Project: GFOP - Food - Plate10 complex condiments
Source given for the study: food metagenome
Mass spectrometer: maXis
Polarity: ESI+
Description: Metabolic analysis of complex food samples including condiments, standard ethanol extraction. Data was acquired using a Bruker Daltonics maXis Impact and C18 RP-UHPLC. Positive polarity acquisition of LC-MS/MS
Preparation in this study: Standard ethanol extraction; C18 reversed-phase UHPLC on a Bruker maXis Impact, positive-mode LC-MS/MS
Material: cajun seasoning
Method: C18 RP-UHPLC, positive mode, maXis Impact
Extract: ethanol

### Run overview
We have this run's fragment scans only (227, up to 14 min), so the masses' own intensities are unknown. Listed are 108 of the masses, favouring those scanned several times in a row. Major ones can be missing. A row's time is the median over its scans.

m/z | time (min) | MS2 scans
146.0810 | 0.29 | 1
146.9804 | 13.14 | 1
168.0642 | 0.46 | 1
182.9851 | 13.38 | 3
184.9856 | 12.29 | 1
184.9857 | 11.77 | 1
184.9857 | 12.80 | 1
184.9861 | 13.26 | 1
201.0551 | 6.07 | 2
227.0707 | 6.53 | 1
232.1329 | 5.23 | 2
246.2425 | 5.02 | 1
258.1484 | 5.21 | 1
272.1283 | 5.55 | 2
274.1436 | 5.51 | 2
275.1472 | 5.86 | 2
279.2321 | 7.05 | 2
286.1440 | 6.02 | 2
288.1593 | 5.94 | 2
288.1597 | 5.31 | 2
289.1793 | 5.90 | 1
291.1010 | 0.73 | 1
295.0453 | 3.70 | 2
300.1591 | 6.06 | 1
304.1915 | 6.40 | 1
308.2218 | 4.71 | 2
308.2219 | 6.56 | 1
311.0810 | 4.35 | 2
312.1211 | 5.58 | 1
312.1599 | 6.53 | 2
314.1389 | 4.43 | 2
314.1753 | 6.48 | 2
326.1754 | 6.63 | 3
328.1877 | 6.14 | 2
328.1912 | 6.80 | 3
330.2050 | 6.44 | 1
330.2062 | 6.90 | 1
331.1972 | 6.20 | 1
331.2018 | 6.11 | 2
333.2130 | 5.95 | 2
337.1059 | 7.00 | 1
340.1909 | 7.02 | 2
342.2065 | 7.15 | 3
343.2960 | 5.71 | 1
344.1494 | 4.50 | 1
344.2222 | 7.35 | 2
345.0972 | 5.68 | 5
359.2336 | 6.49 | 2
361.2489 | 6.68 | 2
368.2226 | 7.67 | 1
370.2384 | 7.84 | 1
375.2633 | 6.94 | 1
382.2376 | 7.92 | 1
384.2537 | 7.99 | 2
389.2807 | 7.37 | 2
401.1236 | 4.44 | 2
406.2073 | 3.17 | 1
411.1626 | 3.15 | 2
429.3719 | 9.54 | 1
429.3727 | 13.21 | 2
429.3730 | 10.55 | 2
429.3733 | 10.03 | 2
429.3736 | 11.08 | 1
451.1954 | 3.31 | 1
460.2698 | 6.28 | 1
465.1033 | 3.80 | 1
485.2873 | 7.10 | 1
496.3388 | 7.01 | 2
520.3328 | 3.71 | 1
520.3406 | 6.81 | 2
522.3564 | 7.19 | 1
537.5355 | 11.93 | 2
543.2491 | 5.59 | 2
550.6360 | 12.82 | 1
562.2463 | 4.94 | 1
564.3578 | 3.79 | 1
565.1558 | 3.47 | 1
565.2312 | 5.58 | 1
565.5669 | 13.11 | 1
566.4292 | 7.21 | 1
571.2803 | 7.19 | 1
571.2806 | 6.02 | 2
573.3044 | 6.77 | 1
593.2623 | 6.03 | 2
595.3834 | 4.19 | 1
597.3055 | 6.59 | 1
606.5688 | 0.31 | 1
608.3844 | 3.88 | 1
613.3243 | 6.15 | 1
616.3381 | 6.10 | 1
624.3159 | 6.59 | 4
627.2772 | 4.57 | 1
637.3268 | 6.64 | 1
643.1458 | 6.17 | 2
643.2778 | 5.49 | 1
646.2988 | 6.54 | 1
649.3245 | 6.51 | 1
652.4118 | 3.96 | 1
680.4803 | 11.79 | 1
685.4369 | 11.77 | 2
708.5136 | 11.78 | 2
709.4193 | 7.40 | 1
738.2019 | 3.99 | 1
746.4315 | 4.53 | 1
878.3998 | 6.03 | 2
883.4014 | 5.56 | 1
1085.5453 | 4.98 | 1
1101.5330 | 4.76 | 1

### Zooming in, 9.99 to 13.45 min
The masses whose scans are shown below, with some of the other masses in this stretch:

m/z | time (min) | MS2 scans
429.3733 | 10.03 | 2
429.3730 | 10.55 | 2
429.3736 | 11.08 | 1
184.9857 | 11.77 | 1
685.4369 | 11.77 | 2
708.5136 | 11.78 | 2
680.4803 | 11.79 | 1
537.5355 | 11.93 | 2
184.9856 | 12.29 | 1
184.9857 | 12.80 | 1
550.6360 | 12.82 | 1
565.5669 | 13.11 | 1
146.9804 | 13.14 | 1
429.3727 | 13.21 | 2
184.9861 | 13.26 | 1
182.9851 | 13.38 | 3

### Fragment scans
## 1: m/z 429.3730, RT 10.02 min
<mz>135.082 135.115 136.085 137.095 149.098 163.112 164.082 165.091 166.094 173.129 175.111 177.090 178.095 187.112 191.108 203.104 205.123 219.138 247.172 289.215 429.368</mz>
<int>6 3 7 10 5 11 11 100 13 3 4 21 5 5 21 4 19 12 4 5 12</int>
Ion formula C29H49O2+; adduct and structure open. A better scan would help confirm this.
Fragment ions:
  163.112 = C11H15O+
  164.082 = C10H12O2+•
  165.091 = C10H13O2+
  177.090 = C11H13O2+
  187.112 = C13H15O+
  205.123 = C13H17O2+
  219.138 = C14H19O2+
  429.368 = C29H49O2+ (precursor)

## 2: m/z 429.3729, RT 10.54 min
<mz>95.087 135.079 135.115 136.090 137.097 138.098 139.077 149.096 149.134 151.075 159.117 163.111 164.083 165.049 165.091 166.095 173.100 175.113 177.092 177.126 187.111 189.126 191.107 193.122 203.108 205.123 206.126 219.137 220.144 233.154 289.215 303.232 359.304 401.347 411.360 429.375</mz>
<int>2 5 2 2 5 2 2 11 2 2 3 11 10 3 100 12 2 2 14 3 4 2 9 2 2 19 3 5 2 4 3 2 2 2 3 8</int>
Ion formula C29H49O2+; adduct and structure open. Class: Prenol lipids.
Fragment ions:
  149.096 = C10H13O+
  163.111 = C11H15O+
  164.083 = C10H12O2+•
  165.091 = C10H13O2+
  177.092 = C11H13O2+
  191.107 = C12H15O2+
  205.123 = C13H17O2+
  219.137 = C14H19O2+
  233.154 = C15H21O2+
  429.375 = C29H49O2+ (precursor)

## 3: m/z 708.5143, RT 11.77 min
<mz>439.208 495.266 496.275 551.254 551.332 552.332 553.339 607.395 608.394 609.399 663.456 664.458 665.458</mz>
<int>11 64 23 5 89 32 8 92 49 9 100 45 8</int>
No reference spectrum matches. Tentative formulas, best first: C51H66NO+ 0.19. Mass differences fit C2H7N to 663.456.

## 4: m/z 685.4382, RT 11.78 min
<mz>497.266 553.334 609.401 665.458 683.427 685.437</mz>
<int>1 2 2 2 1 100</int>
Ion formula probably C42H63NaO4P+. Another ion of the same compound would help confirm this.

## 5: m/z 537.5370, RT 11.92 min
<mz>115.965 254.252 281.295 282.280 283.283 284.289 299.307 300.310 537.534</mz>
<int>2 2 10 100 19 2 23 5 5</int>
[M+H]+ of C34H68N2O2; a weak lead is N-[2-(hexadecanoylamino)ethyl]hexadecanamide, CCCCCCCCCCCCCCCC(=O)NCCNC(=O)CCCCCCCCCCCCCCC or something close to it. Class: Fatty Acyls.
Fragment ions:
  281.295 = C18H37N2+
  282.280 = C18H36NO+
  299.307 = C18H39N2O+
  537.534 = C34H69N2O2+ (precursor)

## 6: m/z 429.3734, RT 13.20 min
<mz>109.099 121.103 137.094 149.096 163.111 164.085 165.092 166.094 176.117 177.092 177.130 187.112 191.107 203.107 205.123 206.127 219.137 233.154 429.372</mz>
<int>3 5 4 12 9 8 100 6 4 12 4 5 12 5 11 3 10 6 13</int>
Ion formula C29H49O2+; adduct and structure open. Class: Prenol lipids.
Chance of each structure for C29H48O2 [M+H]+:
  Cc1c(C)c2c(c(C)c1O)CCC(C)(C=CCC(C)CCCC(C)CCCC(C)C)O2: 26%
  none of these: 74%
Fragment ions:
  149.096 = C10H13O+
  163.111 = C11H15O+
  165.092 = C10H13O2+
  177.092 = C11H13O2+
  187.112 = C13H15O+
  191.107 = C12H15O2+
  203.107 = C13H15O2+
  233.154 = C15H21O2+
  429.372 = C29H49O2+ (precursor)

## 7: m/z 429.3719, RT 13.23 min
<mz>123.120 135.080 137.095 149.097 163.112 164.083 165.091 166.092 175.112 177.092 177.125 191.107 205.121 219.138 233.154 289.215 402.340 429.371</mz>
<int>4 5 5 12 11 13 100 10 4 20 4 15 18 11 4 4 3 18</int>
Ion C29H49O2+, likely [M+H]+ of C29H48O2; structure open. Class: Prenol lipids.
Fragment ions:
  135.080 = C9H11O+
  163.112 = C11H15O+
  164.083 = C10H12O2+•
  165.091 = C10H13O2+
  177.092 = C11H13O2+
  191.107 = C12H15O2+
  219.138 = C14H19O2+
  429.371 = C29H49O2+ (precursor)

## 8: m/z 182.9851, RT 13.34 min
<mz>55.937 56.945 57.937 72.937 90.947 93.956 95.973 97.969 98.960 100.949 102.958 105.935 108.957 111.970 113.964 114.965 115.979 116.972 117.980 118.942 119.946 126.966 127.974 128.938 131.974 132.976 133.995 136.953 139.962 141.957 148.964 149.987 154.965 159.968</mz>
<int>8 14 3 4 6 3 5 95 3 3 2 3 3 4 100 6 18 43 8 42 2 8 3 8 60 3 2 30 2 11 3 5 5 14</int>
Likely inorganic or metal-containing ion.

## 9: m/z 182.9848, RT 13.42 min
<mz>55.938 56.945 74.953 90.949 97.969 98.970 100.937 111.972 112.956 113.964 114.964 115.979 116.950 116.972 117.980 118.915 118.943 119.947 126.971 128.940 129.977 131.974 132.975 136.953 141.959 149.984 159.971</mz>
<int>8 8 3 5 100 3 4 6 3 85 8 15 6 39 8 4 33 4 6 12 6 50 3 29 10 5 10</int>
Likely inorganic or metal-containing ion.

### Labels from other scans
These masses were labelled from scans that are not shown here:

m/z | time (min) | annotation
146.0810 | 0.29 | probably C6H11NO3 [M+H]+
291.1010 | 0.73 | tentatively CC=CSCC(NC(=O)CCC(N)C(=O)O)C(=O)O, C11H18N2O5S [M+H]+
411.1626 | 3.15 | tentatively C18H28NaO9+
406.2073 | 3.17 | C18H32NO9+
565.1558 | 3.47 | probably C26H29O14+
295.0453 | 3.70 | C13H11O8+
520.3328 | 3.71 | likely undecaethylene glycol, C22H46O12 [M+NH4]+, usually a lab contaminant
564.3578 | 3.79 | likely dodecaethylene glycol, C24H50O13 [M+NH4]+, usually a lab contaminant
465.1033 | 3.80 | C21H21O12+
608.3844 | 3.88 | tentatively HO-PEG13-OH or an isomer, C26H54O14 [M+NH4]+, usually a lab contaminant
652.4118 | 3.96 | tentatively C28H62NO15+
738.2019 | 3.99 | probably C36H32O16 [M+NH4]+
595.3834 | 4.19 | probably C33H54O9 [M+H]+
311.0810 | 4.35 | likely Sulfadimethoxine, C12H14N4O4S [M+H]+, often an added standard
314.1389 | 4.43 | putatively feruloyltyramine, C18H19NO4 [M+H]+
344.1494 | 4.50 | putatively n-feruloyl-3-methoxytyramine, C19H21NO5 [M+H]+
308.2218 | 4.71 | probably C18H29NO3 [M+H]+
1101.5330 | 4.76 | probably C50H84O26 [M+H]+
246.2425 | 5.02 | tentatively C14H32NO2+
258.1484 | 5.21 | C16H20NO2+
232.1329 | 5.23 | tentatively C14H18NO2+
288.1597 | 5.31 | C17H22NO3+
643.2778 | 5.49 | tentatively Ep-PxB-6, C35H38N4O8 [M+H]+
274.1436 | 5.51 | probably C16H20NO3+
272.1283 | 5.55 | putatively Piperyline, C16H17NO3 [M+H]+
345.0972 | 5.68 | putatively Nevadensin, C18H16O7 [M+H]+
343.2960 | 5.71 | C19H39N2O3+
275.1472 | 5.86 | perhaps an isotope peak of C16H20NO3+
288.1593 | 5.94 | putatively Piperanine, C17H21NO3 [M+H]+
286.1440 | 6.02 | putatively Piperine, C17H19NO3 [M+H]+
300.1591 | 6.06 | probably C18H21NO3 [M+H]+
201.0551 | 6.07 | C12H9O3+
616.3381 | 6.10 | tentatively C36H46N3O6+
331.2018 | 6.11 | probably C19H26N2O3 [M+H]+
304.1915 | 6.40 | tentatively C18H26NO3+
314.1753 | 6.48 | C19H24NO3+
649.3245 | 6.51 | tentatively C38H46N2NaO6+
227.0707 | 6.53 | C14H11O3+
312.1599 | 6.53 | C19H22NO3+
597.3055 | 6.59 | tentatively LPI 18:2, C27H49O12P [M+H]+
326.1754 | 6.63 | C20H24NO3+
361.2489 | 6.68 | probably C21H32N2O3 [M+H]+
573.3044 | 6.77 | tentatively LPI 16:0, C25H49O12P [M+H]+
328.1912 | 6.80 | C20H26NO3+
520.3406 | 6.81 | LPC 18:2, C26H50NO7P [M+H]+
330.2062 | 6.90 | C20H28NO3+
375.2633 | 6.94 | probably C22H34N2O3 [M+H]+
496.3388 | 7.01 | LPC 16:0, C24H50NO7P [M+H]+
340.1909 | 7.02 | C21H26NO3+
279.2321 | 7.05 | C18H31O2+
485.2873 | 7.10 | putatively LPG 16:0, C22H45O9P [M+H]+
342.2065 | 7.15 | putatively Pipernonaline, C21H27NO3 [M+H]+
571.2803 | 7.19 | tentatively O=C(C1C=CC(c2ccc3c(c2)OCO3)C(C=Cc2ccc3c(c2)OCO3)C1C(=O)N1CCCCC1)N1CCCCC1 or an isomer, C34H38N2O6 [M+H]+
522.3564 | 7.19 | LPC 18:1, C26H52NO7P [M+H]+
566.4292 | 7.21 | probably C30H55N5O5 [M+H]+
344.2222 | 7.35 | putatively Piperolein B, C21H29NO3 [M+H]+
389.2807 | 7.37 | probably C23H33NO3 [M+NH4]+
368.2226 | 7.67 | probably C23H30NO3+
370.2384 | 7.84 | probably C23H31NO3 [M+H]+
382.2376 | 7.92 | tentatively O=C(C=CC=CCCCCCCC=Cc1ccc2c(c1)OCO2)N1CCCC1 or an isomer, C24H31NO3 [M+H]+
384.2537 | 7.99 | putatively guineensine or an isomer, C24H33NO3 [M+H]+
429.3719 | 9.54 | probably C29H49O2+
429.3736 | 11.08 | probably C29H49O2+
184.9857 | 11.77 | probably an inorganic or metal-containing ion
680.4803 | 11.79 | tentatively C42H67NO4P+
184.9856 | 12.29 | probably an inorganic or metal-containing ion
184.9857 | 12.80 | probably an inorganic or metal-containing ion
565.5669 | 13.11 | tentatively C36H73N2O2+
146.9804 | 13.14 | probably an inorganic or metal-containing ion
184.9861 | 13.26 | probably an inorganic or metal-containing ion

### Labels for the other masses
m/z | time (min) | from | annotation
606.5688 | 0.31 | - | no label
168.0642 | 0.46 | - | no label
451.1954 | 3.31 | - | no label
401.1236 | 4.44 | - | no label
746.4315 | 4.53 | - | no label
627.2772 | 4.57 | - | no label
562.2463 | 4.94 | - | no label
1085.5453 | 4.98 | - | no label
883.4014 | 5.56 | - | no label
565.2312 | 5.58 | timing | probably [2M+Na]+ of the molecule that gives 272.1283 (putatively Piperyline)
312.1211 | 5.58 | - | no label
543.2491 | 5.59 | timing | probably [2M+H]+ of the molecule that gives 272.1283 (putatively Piperyline)
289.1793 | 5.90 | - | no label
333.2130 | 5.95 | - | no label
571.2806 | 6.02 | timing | probably [2M+H]+ of the molecule that gives 286.1440 (putatively Piperine)
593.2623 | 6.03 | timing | probably [2M+Na]+ of the molecule that gives 286.1440 (putatively Piperine)
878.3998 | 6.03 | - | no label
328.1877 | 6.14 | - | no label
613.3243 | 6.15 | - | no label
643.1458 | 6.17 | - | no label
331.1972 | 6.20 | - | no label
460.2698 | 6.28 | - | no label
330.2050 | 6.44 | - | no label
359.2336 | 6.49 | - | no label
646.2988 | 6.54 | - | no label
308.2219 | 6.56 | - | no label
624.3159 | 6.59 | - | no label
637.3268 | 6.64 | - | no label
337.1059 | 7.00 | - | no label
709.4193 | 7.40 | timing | probably [2M+Na]+ of the molecule that gives 344.2222 (putatively Piperolein B)
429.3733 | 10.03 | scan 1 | probably C29H49O2+
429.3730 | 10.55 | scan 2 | C29H49O2+
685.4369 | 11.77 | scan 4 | tentatively C42H63NaO4P+
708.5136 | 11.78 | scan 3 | no label
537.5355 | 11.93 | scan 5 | tentatively N-[2-(hexadecanoylamino)ethyl]hexadecanamide or an isomer, C34H68N2O2 [M+H]+, usually a lab contaminant
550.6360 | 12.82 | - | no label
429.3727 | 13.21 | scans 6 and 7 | probably C29H48O2 [M+H]+
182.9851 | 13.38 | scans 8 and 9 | probably an inorganic or metal-containing ion

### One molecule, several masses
- At 5.55 min, 3 masses probably come from one molecule, putatively Piperyline (C16H17NO3): 272.1283 [M+H]+, 543.2491 [2M+H]+ and 565.2312 [2M+Na]+.
- At 6.02 min, 3 masses probably come from one molecule, putatively Piperine (C17H19NO3): 286.1440 [M+H]+, 571.2806 [2M+H]+ and 593.2623 [2M+Na]+.
- At 7.35 min, 2 masses probably come from one molecule, putatively Piperolein B (C21H29NO3): 344.2222 [M+H]+ and 709.4193 [2M+Na]+.